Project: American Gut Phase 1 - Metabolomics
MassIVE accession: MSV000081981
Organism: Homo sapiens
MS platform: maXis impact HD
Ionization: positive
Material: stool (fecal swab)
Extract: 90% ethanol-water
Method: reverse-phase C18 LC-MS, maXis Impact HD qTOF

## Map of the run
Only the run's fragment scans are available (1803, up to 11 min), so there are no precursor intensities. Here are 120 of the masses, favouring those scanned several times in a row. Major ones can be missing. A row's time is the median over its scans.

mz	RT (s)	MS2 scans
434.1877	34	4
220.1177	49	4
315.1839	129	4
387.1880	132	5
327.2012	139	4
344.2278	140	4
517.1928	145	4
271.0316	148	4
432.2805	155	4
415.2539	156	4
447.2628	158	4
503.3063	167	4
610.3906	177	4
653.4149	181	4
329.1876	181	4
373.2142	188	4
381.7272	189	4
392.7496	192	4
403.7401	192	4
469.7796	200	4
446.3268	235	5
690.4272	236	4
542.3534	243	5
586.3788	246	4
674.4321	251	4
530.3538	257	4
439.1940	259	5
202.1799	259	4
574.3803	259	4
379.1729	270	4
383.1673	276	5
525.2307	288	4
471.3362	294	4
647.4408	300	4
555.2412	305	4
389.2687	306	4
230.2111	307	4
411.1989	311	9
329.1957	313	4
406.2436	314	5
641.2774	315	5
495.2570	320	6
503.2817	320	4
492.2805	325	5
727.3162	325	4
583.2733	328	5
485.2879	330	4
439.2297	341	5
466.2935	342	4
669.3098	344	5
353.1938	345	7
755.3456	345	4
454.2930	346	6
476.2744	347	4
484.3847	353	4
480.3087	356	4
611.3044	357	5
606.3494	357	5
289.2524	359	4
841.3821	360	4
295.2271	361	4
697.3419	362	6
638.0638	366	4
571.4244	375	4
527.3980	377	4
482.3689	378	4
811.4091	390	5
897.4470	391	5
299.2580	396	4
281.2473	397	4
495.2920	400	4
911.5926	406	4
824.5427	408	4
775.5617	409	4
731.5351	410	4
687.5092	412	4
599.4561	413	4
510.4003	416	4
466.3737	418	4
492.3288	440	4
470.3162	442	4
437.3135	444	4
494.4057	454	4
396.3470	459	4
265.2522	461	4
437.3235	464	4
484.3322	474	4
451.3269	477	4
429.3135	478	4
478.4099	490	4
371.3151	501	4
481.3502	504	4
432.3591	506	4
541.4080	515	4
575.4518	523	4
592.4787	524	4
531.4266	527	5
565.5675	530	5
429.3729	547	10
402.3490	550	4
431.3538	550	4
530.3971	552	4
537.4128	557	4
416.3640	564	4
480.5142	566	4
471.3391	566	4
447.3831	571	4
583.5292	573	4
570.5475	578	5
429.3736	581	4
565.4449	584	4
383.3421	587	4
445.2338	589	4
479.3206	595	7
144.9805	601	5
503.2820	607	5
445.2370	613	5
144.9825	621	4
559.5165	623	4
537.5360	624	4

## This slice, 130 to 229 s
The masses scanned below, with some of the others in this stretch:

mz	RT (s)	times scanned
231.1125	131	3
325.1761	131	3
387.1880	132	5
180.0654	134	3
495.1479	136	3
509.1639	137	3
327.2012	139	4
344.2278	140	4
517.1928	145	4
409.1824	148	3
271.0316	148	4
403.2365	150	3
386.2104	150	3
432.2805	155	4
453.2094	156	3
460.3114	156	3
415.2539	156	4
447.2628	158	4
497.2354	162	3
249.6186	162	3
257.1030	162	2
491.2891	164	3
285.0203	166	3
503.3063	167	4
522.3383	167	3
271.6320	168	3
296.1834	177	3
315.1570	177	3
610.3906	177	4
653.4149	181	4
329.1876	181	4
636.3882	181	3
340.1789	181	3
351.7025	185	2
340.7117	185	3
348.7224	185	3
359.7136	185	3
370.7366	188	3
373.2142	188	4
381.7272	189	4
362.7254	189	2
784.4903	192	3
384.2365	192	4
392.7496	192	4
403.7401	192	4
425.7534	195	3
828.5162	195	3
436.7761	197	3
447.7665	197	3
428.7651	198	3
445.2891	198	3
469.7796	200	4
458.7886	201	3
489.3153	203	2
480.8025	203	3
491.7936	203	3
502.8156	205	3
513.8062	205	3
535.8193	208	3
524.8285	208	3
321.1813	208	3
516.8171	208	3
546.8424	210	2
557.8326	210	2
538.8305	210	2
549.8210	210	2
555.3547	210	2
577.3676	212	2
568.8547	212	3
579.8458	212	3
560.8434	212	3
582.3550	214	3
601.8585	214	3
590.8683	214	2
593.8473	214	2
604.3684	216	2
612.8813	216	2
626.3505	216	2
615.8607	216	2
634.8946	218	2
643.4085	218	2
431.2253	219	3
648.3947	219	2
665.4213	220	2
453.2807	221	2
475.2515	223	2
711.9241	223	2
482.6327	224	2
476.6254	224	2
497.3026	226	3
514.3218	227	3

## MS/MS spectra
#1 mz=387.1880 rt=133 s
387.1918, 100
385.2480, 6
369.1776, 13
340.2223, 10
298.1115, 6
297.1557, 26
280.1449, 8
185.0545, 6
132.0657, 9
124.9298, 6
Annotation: Mass differences fit H2O to 369.1776. Fragments with one fitting formula: 132.0657 C5H10NO3+.

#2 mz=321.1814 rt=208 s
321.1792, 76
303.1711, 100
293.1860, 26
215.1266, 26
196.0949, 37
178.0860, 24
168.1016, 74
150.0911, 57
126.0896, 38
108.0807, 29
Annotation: Likely formula C17H24N2O4 ([M+H]+, ion C17H25N2O4+). (p = 0.89).
Assigned peaks: 108.0807: C7H10N+ | 150.0911: C9H12NO+ | 168.1016: C9H14NO2+ | 178.0860: C10H12NO2+ | 215.1266: C11H19O4+ | 293.1860: C16H25N2O3+ (loss of CO) | 303.1711: C17H23N2O3+ (loss of H2O) | 321.1792: precursor

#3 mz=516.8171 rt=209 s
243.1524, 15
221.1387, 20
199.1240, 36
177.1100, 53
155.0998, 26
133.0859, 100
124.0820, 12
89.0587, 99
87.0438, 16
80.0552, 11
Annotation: Fragments with one fitting formula: 133.0859 C6H13O3+, 89.0587 C4H9O2+, 87.0438 C4H7O2+. Commonly read as 133.0859 (polyethylene glycol unit), 89.0587 (polyethylene glycol unit), though other structures fit.

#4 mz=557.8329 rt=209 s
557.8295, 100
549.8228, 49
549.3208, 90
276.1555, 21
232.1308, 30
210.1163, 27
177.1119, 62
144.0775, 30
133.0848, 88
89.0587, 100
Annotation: Fragments with one fitting formula: 89.0587 C4H9O2+. Commonly read as 89.0587 (polyethylene glycol unit), though other structures fit.

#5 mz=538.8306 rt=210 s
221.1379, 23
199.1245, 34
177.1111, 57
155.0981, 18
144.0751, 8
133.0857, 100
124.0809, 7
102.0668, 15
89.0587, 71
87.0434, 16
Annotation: Fragments with one fitting formula: 89.0587 C4H9O2+, 87.0434 C4H7O2+. Commonly read as 89.0587 (polyethylene glycol unit), though other structures fit.

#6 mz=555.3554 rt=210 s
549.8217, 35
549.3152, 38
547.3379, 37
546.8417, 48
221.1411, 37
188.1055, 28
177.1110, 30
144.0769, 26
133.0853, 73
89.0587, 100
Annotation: Best ion formula, uncertain: C30H51O9+. This scan alone may not settle the call.

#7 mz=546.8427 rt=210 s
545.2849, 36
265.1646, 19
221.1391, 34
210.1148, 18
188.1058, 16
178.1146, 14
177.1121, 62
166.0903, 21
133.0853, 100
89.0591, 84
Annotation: Fragments with one fitting formula: 89.0591 C4H9O2+. Commonly read as 89.0591 (polyethylene glycol unit), though other structures fit.

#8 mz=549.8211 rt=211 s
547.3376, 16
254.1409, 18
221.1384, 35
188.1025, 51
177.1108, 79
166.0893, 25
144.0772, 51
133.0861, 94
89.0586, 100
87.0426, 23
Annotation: Fragments with one fitting formula: 133.0861 C6H13O3+, 89.0586 C4H9O2+. Commonly read as 133.0861 (polyethylene glycol unit), 89.0586 (polyethylene glycol unit), though other structures fit.

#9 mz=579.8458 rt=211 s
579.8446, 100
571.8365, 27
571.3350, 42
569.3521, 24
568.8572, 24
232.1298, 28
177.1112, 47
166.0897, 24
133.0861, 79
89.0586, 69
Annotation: Fragments with one fitting formula: 133.0861 C6H13O3+, 89.0586 C4H9O2+. Commonly read as 133.0861 (polyethylene glycol unit), 89.0586 (polyethylene glycol unit), though other structures fit.

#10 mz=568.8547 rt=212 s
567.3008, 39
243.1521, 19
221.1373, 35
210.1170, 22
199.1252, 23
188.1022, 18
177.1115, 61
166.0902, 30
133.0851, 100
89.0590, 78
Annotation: Fragments with one fitting formula: 89.0590 C4H9O2+. Commonly read as 89.0590 (polyethylene glycol unit), though other structures fit.

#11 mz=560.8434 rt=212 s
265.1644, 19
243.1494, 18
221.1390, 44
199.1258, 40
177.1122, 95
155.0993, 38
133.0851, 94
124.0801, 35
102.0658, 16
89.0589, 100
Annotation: Fragments with one fitting formula: 102.0658 C3H8N3O+, 89.0589 C4H9O2+. Commonly read as 89.0589 (polyethylene glycol unit), though other structures fit.

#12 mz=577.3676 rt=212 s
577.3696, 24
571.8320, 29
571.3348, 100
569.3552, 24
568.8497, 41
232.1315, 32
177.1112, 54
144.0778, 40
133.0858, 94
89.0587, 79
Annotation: Fragments with one fitting formula: 89.0587 C4H9O2+. Commonly read as 89.0587 (polyethylene glycol unit), though other structures fit.

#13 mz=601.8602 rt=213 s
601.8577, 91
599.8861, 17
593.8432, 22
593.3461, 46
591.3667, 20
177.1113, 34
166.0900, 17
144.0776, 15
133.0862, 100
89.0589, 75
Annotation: Fragments with one fitting formula: 133.0862 C6H13O3+, 89.0589 C4H9O2+. Commonly read as 133.0862 (polyethylene glycol unit), 89.0589 (polyethylene glycol unit), though other structures fit.

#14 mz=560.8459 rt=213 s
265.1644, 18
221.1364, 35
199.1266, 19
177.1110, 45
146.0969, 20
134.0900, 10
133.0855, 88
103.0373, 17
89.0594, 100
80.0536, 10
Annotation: Fragments with one fitting formula: 146.0969 C10H12N+, 89.0594 C4H9O2+. Commonly read as 89.0594 (polyethylene glycol unit), though other structures fit.

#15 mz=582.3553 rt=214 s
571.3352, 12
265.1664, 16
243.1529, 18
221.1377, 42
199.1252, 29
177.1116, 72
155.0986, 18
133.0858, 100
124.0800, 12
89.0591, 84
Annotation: Fragments with one fitting formula: 89.0591 C4H9O2+. Commonly read as 89.0591 (polyethylene glycol unit), though other structures fit.

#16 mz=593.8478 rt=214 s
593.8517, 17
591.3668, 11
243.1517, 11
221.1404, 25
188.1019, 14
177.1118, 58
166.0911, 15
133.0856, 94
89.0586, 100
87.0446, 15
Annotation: Fragments with one fitting formula: 89.0586 C4H9O2+, 87.0446 C4H7O2+. Commonly read as 89.0586 (polyethylene glycol unit), though other structures fit.

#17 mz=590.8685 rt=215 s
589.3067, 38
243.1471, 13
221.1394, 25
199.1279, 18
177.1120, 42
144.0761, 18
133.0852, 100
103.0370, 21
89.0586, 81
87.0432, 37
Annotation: Fragments with one fitting formula: 144.0761 C5H10N3O2+, 89.0586 C4H9O2+, 87.0432 C4H7O2+. Commonly read as 89.0586 (polyethylene glycol unit), though other structures fit.

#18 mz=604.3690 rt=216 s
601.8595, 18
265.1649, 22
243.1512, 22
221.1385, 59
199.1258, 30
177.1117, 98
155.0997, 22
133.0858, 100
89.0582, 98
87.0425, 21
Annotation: Best ion formula, uncertain: C30H54NO11+. This scan alone may not settle the call. (p = 0.85).
Assigned peaks: 133.0858: C6H13O3+ | 177.1117: C8H17O4+ | 221.1385: C10H21O5+ | 265.1649: C12H25O6+

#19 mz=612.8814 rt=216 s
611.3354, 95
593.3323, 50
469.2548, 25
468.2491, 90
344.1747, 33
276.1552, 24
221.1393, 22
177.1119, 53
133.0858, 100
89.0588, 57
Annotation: Fragments with one fitting formula: 89.0588 C4H9O2+. Commonly read as 89.0588 (polyethylene glycol unit), though other structures fit.

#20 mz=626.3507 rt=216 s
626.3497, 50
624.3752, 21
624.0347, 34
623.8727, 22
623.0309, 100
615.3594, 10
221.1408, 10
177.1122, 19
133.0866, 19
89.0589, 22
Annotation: Best ion formula, uncertain: C30H53NNaO11+. This ion alone may not settle the call. Some main peaks are unassigned, so the spectrum may be mixed.

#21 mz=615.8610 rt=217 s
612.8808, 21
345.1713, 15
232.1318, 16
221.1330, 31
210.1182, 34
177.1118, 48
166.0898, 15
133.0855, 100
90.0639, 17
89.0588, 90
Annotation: Fragments with one fitting formula: 89.0588 C4H9O2+. Commonly read as 89.0588 (polyethylene glycol unit), though other structures fit.

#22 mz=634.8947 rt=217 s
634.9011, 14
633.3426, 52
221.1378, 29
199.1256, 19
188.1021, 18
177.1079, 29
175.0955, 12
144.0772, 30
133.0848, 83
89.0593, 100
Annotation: Fragments with one fitting formula: 89.0593 C4H9O2+. Commonly read as 89.0593 (polyethylene glycol unit), though other structures fit.

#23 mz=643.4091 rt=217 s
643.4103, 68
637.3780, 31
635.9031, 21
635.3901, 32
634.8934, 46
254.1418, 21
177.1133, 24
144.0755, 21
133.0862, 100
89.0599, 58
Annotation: Fragments with one fitting formula: 144.0755 C5H10N3O2+, 133.0862 C6H13O3+, 89.0599 C4H9O2+. Commonly read as 133.0862 (polyethylene glycol unit), 89.0599 (polyethylene glycol unit), though other structures fit.

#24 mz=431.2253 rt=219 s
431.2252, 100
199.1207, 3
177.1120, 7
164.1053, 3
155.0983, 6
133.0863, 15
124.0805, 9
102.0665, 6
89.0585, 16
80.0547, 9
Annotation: Ion formula C19H36NaO9+; adduct and structure open. This ion alone may not settle the call.

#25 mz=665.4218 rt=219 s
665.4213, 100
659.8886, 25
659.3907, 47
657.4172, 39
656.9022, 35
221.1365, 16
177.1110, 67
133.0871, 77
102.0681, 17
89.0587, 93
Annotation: Best ion formula, uncertain: C32H66KO11+. This scan alone may not settle the call.

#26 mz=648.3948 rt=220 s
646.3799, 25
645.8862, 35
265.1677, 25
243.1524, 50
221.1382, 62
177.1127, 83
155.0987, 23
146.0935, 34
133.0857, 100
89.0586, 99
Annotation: Best ion formula, uncertain: C32H58NO12+. This scan alone may not settle the call. (p = 0.80).
Assigned peaks: 89.0586: C4H9O2+ | 133.0857: C6H13O3+ | 177.1127: C8H17O4+ | 221.1382: C10H21O5+ | 265.1677: C15H23NO3+•

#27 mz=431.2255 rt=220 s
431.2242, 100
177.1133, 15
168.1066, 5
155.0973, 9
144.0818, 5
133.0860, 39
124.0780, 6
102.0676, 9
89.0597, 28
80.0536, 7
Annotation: Likely formula C19H36O9 ([M+Na]+, ion C19H36NaO9+). This ion alone may not settle the call. (p = 0.87).
Assigned peaks: 89.0597: C4H9O2+ | 133.0860: C6H13O3+ | 431.2242: precursor

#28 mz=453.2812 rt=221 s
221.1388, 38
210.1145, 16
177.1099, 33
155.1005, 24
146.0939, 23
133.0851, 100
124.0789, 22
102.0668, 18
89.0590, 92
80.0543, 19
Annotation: Fragments with one fitting formula: 89.0590 C4H9O2+. Commonly read as 89.0590 (polyethylene glycol unit), though other structures fit.

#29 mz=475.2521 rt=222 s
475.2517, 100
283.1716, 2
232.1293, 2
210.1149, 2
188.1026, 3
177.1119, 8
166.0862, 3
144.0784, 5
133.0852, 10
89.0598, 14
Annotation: Likely formula C21H40O10 ([M+Na]+, ion C21H40NaO10+). This ion alone may not settle the call. (p = 0.81).
Assigned peaks: 89.0598: C4H9O2+ | 133.0852: C6H13O3+ | 177.1119: C8H17O4+ | 475.2517: precursor

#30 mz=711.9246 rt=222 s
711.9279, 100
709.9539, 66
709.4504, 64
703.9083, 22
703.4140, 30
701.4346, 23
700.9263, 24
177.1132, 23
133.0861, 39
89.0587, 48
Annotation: Fragments with one fitting formula: 133.0861 C6H13O3+, 89.0587 C4H9O2+. Commonly read as 133.0861 (polyethylene glycol unit), 89.0587 (polyethylene glycol unit), though other structures fit.

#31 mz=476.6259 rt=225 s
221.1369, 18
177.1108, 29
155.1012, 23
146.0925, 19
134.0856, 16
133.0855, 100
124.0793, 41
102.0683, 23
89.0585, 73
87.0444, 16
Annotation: Fragments with one fitting formula: 89.0585 C4H9O2+, 87.0444 C4H7O2+. Commonly read as 89.0585 (polyethylene glycol unit), though other structures fit.

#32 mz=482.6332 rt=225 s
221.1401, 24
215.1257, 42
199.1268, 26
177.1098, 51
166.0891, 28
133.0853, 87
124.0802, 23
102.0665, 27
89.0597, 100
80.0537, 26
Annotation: Fragments with one fitting formula: 89.0597 C4H9O2+. Commonly read as 89.0597 (polyethylene glycol unit), though other structures fit.

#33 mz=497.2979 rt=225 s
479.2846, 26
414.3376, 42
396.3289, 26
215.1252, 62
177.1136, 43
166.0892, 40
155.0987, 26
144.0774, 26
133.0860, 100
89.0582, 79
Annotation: Mass differences fit H2O to 479.2846. Fragments with one fitting formula: 133.0860 C6H13O3+. Commonly read as 133.0860 (polyethylene glycol unit), though other structures fit.

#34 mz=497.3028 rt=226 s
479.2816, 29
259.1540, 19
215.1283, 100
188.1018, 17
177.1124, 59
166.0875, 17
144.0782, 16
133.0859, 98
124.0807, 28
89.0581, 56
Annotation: Fragments with one fitting formula: 133.0859 C6H13O3+. Commonly read as 133.0859 (polyethylene glycol unit), though other structures fit.

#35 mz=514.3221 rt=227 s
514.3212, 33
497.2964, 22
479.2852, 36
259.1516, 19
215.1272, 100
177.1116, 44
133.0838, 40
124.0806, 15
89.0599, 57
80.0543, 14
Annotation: Likely formula C23H44O11 ([M+NH4]+, ion C23H48NO11+). (p = 0.90).
Assigned peaks: 89.0599: C4H9O2+ | 177.1116: C8H17O4+ | 215.1272: C11H19O4+ | 479.2852: C23H43O10+ (loss of H2O + NH3) | 497.2964: C23H45O11+ (loss of NH3) | 514.3212: precursor
Ranked candidates for C23H44O11 [M+NH4]+: O=C(O)CCCCCCCC(=O)OCCOCCOCCOCCOCCOCCOCCO (in silico) 18% | not listed 82%

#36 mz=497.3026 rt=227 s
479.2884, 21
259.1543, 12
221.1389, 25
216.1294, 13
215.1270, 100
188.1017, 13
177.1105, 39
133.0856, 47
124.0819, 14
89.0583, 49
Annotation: No confident match or formula.

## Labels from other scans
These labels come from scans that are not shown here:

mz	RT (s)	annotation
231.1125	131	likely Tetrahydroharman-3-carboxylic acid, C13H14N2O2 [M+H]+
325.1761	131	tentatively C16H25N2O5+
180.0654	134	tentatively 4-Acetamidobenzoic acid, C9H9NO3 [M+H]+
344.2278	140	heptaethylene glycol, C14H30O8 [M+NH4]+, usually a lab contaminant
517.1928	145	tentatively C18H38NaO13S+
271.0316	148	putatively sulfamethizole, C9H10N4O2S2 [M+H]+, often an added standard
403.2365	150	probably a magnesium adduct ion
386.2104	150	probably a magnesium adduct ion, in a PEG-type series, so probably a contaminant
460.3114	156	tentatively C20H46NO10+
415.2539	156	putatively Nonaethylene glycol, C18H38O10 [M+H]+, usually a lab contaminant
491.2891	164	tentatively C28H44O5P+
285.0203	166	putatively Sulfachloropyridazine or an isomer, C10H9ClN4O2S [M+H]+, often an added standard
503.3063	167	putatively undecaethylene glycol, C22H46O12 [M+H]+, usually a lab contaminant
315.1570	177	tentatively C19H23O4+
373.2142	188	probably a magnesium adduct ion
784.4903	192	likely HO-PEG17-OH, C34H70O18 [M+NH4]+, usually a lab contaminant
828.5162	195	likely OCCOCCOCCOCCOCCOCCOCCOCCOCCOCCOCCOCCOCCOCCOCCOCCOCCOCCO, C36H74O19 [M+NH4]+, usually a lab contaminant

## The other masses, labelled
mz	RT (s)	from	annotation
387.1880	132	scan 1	unknown
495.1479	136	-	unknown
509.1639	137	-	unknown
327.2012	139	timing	probably [M+H]+ of the molecule that gives 344.2278 (heptaethylene glycol), usually a lab contaminant
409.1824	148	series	probably an ethoxylated polymer, one of a series with steps of C2H4O
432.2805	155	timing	probably [M+NH4]+ of the molecule that gives 415.2539 (putatively Nonaethylene glycol), usually a lab contaminant
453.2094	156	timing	probably [M+K]+ of the molecule that gives 415.2539 (putatively Nonaethylene glycol), usually a lab contaminant
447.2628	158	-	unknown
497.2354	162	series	probably an ethoxylated polymer, one of a series with steps of C2H4O
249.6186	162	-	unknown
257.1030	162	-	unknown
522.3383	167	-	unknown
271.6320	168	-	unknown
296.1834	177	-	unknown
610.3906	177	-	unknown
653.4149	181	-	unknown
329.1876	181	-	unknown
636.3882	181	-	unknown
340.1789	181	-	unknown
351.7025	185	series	probably an ethoxylated polymer, one of a series with steps of C2H4O
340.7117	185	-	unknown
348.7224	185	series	probably an ethoxylated polymer, one of a series with steps of C2H4O
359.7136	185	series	probably an ethoxylated polymer, one of a series with steps of C2H4O
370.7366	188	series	probably an ethoxylated polymer, one of a series with steps of C2H4O
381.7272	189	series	probably an ethoxylated polymer, one of a series with steps of C2H4O
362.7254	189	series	probably an ethoxylated polymer, one of a series with steps of C2H4O
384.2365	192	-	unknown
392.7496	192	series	probably an ethoxylated polymer, one of a series with steps of C2H4O
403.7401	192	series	probably an ethoxylated polymer, one of a series with steps of C2H4O
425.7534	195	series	probably an ethoxylated polymer, one of a series with steps of C2H4O
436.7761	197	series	probably an ethoxylated polymer, one of a series with steps of C2H4O
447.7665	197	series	probably an ethoxylated polymer, one of a series with steps of C2H4O
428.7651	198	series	probably an ethoxylated polymer, one of a series with steps of C2H4O
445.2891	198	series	probably an ethoxylated polymer, one of a series with steps of C2H4O
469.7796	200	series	probably an ethoxylated polymer, one of a series with steps of C2H4O
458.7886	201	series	probably an ethoxylated polymer, one of a series with steps of C2H4O
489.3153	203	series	probably an ethoxylated polymer, one of a series with steps of C2H4O
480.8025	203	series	probably an ethoxylated polymer, one of a series with steps of C2H4O
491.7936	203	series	probably an ethoxylated polymer, one of a series with steps of C2H4O
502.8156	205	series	probably an ethoxylated polymer, one of a series with steps of C2H4O
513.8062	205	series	probably an ethoxylated polymer, one of a series with steps of C2H4O
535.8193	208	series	probably an ethoxylated polymer, one of a series with steps of C2H4O
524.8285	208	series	probably an ethoxylated polymer, one of a series with steps of C2H4O
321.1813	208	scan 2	probably C17H24N2O4 [M+H]+
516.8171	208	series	probably an ethoxylated polymer, one of a series with steps of C2H4O
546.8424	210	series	probably an ethoxylated polymer, one of a series with steps of C2H4O
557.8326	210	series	probably an ethoxylated polymer, one of a series with steps of C2H4O
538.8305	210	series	probably an ethoxylated polymer, one of a series with steps of C2H4O
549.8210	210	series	probably an ethoxylated polymer, one of a series with steps of C2H4O
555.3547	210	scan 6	tentatively C30H51O9+, in a PEG-type series, so probably a contaminant
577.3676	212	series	probably an ethoxylated polymer, one of a series with steps of C2H4O
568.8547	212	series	probably an ethoxylated polymer, one of a series with steps of C2H4O
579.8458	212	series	probably an ethoxylated polymer, one of a series with steps of C2H4O
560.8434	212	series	probably an ethoxylated polymer, one of a series with steps of C2H4O
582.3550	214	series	probably an ethoxylated polymer, one of a series with steps of C2H4O
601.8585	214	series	probably an ethoxylated polymer, one of a series with steps of C2H4O
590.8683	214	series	probably an ethoxylated polymer, one of a series with steps of C2H4O
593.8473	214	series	probably an ethoxylated polymer, one of a series with steps of C2H4O
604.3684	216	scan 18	tentatively C30H54NO11+, in a PEG-type series, so probably a contaminant
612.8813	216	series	probably an ethoxylated polymer, one of a series with steps of C2H4O
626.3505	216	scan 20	tentatively C30H53NNaO11+ (the spectrum may be mixed)
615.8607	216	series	probably an ethoxylated polymer, one of a series with steps of C2H4O
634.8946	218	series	probably an ethoxylated polymer, one of a series with steps of C2H4O
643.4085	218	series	probably an ethoxylated polymer, one of a series with steps of C2H4O
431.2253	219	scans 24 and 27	probably C19H36O9 [M+Na]+
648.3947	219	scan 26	tentatively C32H58NO12+, in a PEG-type series, so probably a contaminant
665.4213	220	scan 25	tentatively C32H66KO11+
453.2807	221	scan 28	unknown
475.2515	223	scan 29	probably C21H40O10 [M+Na]+
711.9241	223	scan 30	unknown
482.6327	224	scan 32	unknown
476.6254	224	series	probably an ethoxylated polymer, one of a series with steps of C2H4O
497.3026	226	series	probably an ethoxylated polymer, one of a series with steps of C2H4O
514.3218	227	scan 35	probably C23H44O11 [M+NH4]+

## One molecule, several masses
- At 140 s, 2 masses probably come from one molecule, heptaethylene glycol (C14H30O8), usually a lab contaminant: 344.2278 [M+NH4]+ and 327.2012 [M+H]+.
- At 156 s, 3 masses probably come from one molecule, putatively Nonaethylene glycol (C18H38O10), usually a lab contaminant: 415.2539 [M+H]+, 432.2805 [M+NH4]+ and 453.2094 [M+K]+.